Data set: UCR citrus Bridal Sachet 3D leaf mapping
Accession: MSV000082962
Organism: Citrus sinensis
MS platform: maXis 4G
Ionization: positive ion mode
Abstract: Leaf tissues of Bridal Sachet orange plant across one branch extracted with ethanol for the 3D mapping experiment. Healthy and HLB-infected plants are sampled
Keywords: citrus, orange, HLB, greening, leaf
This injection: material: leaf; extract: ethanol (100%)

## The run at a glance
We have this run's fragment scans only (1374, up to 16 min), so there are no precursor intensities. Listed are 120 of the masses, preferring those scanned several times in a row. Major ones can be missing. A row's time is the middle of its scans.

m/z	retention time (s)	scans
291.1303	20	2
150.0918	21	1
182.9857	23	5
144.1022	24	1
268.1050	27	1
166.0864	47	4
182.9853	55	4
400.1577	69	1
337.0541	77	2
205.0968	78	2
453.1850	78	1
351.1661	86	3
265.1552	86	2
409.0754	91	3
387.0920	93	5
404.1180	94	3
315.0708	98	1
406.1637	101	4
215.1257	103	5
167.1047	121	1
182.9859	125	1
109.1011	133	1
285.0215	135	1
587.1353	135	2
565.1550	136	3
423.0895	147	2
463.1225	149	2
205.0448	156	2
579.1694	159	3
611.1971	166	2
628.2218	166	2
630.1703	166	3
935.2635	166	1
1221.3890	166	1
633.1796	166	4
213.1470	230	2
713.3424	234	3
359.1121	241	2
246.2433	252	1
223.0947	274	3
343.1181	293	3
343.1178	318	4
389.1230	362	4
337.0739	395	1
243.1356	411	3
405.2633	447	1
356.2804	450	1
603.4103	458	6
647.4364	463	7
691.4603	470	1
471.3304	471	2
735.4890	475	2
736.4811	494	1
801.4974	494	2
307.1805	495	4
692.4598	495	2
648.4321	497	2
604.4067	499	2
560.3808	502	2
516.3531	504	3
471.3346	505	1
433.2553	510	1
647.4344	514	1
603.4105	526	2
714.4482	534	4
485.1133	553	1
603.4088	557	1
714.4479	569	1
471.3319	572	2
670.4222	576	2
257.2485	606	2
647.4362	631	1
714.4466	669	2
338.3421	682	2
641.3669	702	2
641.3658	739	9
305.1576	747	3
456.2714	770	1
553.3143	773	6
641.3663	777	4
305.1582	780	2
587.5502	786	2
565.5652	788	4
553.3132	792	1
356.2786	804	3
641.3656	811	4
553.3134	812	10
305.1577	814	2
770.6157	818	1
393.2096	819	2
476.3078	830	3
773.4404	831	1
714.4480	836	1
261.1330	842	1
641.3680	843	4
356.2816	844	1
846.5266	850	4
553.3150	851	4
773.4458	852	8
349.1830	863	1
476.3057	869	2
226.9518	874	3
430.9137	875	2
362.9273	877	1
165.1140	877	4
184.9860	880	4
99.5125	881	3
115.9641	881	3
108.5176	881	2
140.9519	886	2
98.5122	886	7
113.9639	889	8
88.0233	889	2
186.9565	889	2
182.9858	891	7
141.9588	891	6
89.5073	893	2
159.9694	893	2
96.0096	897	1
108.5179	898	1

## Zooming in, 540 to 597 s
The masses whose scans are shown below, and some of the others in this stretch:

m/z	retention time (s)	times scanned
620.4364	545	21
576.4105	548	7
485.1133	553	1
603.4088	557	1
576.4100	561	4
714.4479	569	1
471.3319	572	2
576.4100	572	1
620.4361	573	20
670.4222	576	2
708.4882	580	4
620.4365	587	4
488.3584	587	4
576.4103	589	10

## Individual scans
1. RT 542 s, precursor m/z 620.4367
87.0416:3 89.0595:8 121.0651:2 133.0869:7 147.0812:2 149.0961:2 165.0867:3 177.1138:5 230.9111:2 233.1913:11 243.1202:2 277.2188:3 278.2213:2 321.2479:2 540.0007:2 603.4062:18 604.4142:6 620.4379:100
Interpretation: Ion formula C32H62NO10+; adduct and structure open. Likely class: Benzene and substituted derivatives.
Assigned peaks:
89.0595 C4H9O2+
121.0651 C8H9O+
147.0812 C10H11O+
149.0961 C10H13O+
243.1202 C12H19O5+
603.4062 C32H59O10+ (NH3 lost)
620.4379 C32H62NO10+ (precursor)

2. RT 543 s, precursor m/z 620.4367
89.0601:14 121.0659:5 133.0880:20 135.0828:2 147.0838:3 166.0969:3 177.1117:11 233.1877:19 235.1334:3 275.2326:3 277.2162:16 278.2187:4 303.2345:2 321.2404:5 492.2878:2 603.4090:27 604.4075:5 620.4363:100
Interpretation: Ion formula C32H62NO10+; adduct and structure open. Likely class: Benzene and substituted derivatives.
Assigned peaks:
89.0601 C4H9O2+
121.0659 C8H9O+
177.1117 C8H17O4+
235.1334 C14H19O3+
277.2162 C18H29O2+
321.2404 C20H33O3+
603.4090 C32H59O10+ (NH3 lost)
604.4075 C31H58NO10+ (CH4 lost)
620.4363 C32H62NO10+ (precursor)

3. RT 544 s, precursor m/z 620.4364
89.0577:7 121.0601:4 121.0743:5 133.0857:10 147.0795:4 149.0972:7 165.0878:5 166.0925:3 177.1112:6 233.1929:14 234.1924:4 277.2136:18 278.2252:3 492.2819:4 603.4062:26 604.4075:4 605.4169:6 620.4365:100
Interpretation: Ion formula C32H62NO10+; adduct and structure open. Likely class: Benzene and substituted derivatives.
Assigned peaks:
147.0795 C10H11O+
177.1112 C8H17O4+
277.2136 C18H29O2+
492.2819 C23H42NO10+
603.4062 C32H59O10+ (NH3 lost)
620.4365 C32H62NO10+ (precursor)

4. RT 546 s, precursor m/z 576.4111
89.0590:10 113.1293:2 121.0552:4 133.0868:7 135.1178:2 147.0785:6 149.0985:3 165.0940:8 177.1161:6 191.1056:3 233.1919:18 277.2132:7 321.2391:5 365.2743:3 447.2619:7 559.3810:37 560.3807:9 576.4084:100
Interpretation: Ion formula C30H58NO9+; adduct and structure open. Likely class: Benzene and substituted derivatives.
Assigned peaks:
89.0590 C4H9O2+
135.1178 C10H15+
147.0785 C10H11O+
191.1056 C12H15O2+
277.2132 C18H29O2+
559.3810 C30H55O9+ (NH3 lost)
560.3807 C29H54NO9+ (CH4 lost)
576.4084 C30H58NO9+ (precursor)

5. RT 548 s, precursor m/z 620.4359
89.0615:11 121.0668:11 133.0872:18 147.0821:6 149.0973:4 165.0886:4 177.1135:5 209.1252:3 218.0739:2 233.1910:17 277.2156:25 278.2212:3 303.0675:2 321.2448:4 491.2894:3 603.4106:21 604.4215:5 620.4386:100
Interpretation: Ion formula C32H62NO10+; adduct and structure open. Likely class: Benzene and substituted derivatives.
Assigned peaks:
277.2156 C18H29O2+
603.4106 C32H59O10+ (NH3 lost)
620.4386 C32H62NO10+ (precursor)

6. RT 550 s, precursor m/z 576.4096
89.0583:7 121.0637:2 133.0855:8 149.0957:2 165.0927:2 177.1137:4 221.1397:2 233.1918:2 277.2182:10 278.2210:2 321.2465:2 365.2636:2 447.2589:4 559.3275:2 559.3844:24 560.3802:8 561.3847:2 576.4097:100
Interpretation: Ion formula C30H58NO9+; adduct and structure open. Likely class: Benzene and substituted derivatives.
Assigned peaks:
89.0583 C4H9O2+
121.0637 C8H9O+
149.0957 C10H13O+
447.2589 C22H39O9+
559.3844 C30H55O9+ (NH3 lost)
560.3802 C29H54NO9+ (CH4 lost)
576.4097 C30H58NO9+ (precursor)

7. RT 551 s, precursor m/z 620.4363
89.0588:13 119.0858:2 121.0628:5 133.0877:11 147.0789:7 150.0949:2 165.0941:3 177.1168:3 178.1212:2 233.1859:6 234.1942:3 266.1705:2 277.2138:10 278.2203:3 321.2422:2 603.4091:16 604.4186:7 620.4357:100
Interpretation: Ion formula C32H62NO10+; adduct and structure open.
Assigned peaks:
89.0588 C4H9O2+
119.0858 C9H11+
121.0628 C8H9O+
147.0789 C10H11O+
178.1212 C11H16NO+
277.2138 C18H29O2+
321.2422 C20H33O3+
603.4091 C32H59O10+ (NH3 lost)
620.4357 C32H62NO10+ (precursor)

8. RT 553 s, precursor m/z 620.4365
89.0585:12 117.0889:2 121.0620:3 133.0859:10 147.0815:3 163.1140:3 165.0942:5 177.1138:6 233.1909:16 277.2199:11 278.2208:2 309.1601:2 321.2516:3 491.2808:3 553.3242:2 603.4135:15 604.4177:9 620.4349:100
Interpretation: Ion formula C32H62NO10+; adduct and structure open. Likely class: Benzene and substituted derivatives.
Assigned peaks:
89.0585 C4H9O2+
309.1601 C24H21+
491.2808 C24H43O10+
603.4135 C32H59O10+ (NH3 lost)
620.4349 C32H62NO10+ (precursor)

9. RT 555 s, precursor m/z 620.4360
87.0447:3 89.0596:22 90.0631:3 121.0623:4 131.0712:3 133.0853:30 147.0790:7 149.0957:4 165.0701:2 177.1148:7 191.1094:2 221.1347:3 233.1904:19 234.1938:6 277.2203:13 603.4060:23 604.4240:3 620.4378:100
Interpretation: Ion formula C32H62NO10+; adduct and structure open. Likely class: Benzene and substituted derivatives.
Assigned peaks:
87.0447 C4H7O2+
89.0596 C4H9O2+
131.0712 C6H11O3+
147.0790 C10H11O+
149.0957 C10H13O+
165.0701 C13H9+
603.4060 C32H59O10+ (NH3 lost)
620.4378 C32H62NO10+ (precursor)

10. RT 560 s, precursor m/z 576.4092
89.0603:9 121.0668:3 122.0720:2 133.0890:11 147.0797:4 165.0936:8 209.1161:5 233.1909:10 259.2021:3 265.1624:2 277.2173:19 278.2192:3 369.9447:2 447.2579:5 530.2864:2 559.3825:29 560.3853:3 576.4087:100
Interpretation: Ion formula C30H58NO9+; adduct and structure open.
Assigned peaks:
89.0603 C4H9O2+
147.0797 C10H11O+
209.1161 C12H17O3+
259.2021 C18H27O+
265.1624 C12H25O6+
277.2173 C18H29O2+
447.2579 C22H39O9+
559.3825 C30H55O9+ (NH3 lost)
576.4087 C30H58NO9+ (precursor)

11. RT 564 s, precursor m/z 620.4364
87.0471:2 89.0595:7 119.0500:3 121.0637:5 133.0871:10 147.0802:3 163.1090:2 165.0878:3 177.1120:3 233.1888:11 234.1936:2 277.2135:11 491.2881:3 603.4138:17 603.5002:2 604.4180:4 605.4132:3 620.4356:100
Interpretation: Ion formula C32H62NO10+; adduct and structure open. Likely class: Benzene and substituted derivatives.
Assigned peaks:
89.0595 C4H9O2+
119.0500 C8H7O+
121.0637 C8H9O+
147.0802 C10H11O+
177.1120 C8H17O4+
277.2135 C18H29O2+
603.4138 C32H59O10+ (NH3 lost)
620.4356 C32H62NO10+ (precursor)

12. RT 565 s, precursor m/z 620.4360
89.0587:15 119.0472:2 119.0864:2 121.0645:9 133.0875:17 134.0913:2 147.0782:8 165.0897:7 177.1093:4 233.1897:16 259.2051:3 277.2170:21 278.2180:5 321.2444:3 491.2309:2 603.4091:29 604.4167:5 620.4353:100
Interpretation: Ion formula C32H62NO10+; adduct and structure open. Likely class: Benzene and substituted derivatives.
Assigned peaks:
89.0587 C4H9O2+
119.0472 C8H7O+
119.0864 C9H11+
121.0645 C8H9O+
165.0897 C10H13O2+
259.2051 C18H27O+
277.2170 C18H29O2+
603.4091 C32H59O10+ (NH3 lost)
620.4353 C32H62NO10+ (precursor)

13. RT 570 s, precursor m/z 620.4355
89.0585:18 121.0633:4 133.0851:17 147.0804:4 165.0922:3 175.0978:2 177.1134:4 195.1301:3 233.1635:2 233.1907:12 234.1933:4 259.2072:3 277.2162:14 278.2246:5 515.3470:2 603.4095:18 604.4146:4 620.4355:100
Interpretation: Ion formula C32H62NO10+; adduct and structure open.
Assigned peaks:
89.0585 C4H9O2+
121.0633 C8H9O+
147.0804 C10H11O+
259.2072 C18H27O+
277.2162 C18H29O2+
603.4095 C32H59O10+ (NH3 lost)
620.4355 C32H62NO10+ (precursor)

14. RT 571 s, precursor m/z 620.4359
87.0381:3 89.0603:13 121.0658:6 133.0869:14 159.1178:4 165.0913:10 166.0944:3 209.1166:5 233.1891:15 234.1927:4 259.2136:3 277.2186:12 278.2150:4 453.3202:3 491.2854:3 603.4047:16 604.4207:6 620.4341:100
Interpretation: Ion formula C32H62NO10+; adduct and structure open. Likely class: Benzene and substituted derivatives.
Assigned peaks:
89.0603 C4H9O2+
121.0658 C8H9O+
159.1178 C12H15+
165.0913 C10H13O2+
209.1166 C12H17O3+
491.2854 C24H43O10+
603.4047 C32H59O10+ (NH3 lost)
620.4341 C32H62NO10+ (precursor)

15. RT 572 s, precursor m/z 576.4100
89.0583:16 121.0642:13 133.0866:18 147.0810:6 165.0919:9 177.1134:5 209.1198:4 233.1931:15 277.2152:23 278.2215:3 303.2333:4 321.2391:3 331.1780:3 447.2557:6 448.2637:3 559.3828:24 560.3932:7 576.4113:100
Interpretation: Ion formula C30H58NO9+; adduct and structure open.
Assigned peaks:
89.0583 C4H9O2+
121.0642 C8H9O+
147.0810 C10H11O+
165.0919 C10H13O2+
277.2152 C18H29O2+
303.2333 C20H31O2+
447.2557 C22H39O9+
559.3828 C30H55O9+ (NH3 lost)
576.4113 C30H58NO9+ (precursor)

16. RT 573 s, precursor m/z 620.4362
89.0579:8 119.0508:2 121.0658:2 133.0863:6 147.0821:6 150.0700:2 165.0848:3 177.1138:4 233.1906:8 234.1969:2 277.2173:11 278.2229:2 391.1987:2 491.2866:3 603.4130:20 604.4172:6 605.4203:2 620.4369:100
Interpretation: Ion formula C32H62NO10+; adduct and structure open. Likely class: Benzene and substituted derivatives.
Assigned peaks:
89.0579 C4H9O2+
121.0658 C8H9O+
277.2173 C18H29O2+
491.2866 C24H43O10+
603.4130 C32H59O10+ (NH3 lost)
620.4369 C32H62NO10+ (precursor)

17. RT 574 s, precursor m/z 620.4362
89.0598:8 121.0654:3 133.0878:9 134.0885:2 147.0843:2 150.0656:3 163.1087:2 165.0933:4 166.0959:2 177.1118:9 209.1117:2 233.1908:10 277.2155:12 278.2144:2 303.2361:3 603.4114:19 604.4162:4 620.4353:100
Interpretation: Ion formula C32H62NO10+; adduct and structure open. Likely class: Benzene and substituted derivatives.
Assigned peaks:
89.0598 C4H9O2+
121.0654 C8H9O+
177.1118 C8H17O4+
277.2155 C18H29O2+
603.4114 C32H59O10+ (NH3 lost)
620.4353 C32H62NO10+ (precursor)

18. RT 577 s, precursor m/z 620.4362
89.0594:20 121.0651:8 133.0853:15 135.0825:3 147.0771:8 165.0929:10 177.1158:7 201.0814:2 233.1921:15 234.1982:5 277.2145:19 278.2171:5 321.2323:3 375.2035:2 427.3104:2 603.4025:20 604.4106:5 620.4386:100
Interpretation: Ion formula C32H62NO10+; adduct and structure open. Likely class: Benzene and substituted derivatives.
Assigned peaks:
89.0594 C4H9O2+
121.0651 C8H9O+
277.2145 C18H29O2+
375.2035 C18H31O8+
603.4025 C32H59O10+ (NH3 lost)
620.4386 C32H62NO10+ (precursor)

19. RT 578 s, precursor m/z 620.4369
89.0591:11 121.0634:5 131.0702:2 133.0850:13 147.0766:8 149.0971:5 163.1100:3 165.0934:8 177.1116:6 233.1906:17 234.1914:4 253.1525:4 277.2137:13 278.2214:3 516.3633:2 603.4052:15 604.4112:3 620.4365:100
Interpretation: Ion formula C32H62NO10+; adduct and structure open. Likely class: Benzene and substituted derivatives.
Assigned peaks:
89.0591 C4H9O2+
121.0634 C8H9O+
131.0702 C6H11O3+
149.0971 C10H13O+
163.1100 C11H15O+
177.1116 C8H17O4+
277.2137 C18H29O2+
603.4052 C32H59O10+ (NH3 lost)
620.4365 C32H62NO10+ (precursor)

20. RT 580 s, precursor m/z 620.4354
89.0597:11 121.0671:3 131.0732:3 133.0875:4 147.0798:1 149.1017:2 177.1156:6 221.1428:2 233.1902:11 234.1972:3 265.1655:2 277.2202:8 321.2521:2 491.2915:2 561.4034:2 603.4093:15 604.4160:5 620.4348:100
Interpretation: Ion formula C32H62NO10+; adduct and structure open. Likely class: Benzene and substituted derivatives.
Assigned peaks:
89.0597 C4H9O2+
147.0798 C10H11O+
265.1655 C12H25O6+
603.4093 C32H59O10+ (NH3 lost)
620.4348 C32H62NO10+ (precursor)

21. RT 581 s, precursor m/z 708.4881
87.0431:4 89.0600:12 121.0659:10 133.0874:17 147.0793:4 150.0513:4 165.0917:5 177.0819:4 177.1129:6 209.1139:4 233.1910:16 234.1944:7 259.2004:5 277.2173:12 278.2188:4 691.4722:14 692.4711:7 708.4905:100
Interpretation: Ion formula C36H70NO12+; adduct and structure open.
Assigned peaks:
87.0431 C4H7O2+
89.0600 C4H9O2+
121.0659 C8H9O+
147.0793 C10H11O+
165.0917 C10H13O2+
177.1129 C8H17O4+
277.2173 C18H29O2+
708.4905 C36H70NO12+ (precursor)

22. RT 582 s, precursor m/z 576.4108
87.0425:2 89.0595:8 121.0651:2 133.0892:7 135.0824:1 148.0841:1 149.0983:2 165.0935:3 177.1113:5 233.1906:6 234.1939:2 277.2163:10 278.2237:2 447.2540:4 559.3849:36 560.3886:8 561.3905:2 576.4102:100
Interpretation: Ion formula C30H58NO9+; adduct and structure open. Likely class: Benzene and substituted derivatives.
Assigned peaks:
87.0425 C4H7O2+
89.0595 C4H9O2+
121.0651 C8H9O+
177.1113 C8H17O4+
277.2163 C18H29O2+
447.2540 C22H39O9+
559.3849 C30H55O9+ (NH3 lost)
576.4102 C30H58NO9+ (precursor)

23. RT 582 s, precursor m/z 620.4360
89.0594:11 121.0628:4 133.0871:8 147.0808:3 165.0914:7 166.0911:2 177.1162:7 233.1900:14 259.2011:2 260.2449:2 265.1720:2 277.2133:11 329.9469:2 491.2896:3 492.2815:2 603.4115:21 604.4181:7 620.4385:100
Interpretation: Ion formula C32H62NO10+; adduct and structure open. Likely class: Benzene and substituted derivatives.
Assigned peaks:
89.0594 C4H9O2+
121.0628 C8H9O+
147.0808 C10H11O+
165.0914 C10H13O2+
277.2133 C18H29O2+
492.2815 C23H42NO10+
603.4115 C32H59O10+ (NH3 lost)
620.4385 C32H62NO10+ (precursor)

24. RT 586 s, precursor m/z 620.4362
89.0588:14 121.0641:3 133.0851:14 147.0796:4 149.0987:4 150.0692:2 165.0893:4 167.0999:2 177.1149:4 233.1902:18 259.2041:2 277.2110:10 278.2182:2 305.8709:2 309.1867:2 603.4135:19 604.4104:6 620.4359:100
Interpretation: Ion formula C32H62NO10+; adduct and structure open. Likely class: Benzene and substituted derivatives.
Assigned peaks:
89.0588 C4H9O2+
121.0641 C8H9O+
147.0796 C10H11O+
165.0893 C10H13O2+
259.2041 C18H27O+
603.4135 C32H59O10+ (NH3 lost)
620.4359 C32H62NO10+ (precursor)

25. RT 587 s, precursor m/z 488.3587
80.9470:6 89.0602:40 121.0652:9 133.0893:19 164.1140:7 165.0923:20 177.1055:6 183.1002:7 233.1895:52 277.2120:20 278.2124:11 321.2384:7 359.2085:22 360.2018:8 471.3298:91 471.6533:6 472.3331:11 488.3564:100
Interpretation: Ion formula C26H50NO7+; adduct and structure open. Likely class: Benzene and substituted derivatives.
Assigned peaks:
121.0652 C8H9O+
183.1002 C10H15O3+
359.2085 C18H31O7+
360.2018 C17H30NO7+
471.3298 C26H47O7+ (NH3 lost)
488.3564 C26H50NO7+ (precursor)

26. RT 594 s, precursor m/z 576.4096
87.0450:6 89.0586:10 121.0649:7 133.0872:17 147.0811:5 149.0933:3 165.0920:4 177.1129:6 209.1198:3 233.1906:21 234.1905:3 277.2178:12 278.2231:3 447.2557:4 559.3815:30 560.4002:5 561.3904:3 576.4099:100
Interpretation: Ion formula C30H58NO9+; adduct and structure open.
Assigned peaks:
87.0450 C4H7O2+
89.0586 C4H9O2+
121.0649 C8H9O+
147.0811 C10H11O+
165.0920 C10H13O2+
177.1129 C8H17O4+
277.2178 C18H29O2+
447.2557 C22H39O9+
559.3815 C30H55O9+ (NH3 lost)
576.4099 C30H58NO9+ (precursor)

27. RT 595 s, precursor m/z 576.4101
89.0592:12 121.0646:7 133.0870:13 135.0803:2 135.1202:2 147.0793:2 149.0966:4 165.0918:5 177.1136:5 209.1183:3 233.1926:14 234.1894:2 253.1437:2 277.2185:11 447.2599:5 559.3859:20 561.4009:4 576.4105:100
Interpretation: Ion formula C30H58NO9+; adduct and structure open.
Assigned peaks:
89.0592 C4H9O2+
121.0646 C8H9O+
135.0803 C9H11O+
147.0793 C10H11O+
149.0966 C10H13O+
165.0918 C10H13O2+
209.1183 C12H17O3+
253.1437 C14H21O4+
447.2599 C22H39O9+
559.3859 C30H55O9+ (NH3 lost)
576.4105 C30H58NO9+ (precursor)

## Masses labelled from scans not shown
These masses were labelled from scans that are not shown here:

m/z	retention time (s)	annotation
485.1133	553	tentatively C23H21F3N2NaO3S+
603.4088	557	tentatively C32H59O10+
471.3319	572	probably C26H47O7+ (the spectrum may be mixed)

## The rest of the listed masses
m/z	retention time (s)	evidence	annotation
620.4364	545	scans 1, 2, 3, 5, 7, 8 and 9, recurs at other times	C32H62NO10+ (perhaps background, or a peak's tail)
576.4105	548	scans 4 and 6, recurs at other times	C30H58NO9+ (perhaps background, or a peak's tail)
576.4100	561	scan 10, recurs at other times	C30H58NO9+ (perhaps background, or a peak's tail)
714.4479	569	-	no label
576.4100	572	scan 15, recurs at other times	C30H58NO9+ (perhaps background, or a peak's tail)
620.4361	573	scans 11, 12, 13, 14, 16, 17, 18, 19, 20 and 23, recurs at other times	C32H62NO10+ (perhaps background, or a peak's tail)
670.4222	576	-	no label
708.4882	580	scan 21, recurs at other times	C36H70NO12+ (perhaps background, or a peak's tail)
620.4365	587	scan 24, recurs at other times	C32H62NO10+ (perhaps background, or a peak's tail)
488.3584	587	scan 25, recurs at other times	C26H50NO7+ (perhaps background, or a peak's tail)
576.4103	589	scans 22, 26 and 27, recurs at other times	C30H58NO9+ (perhaps background, or a peak's tail)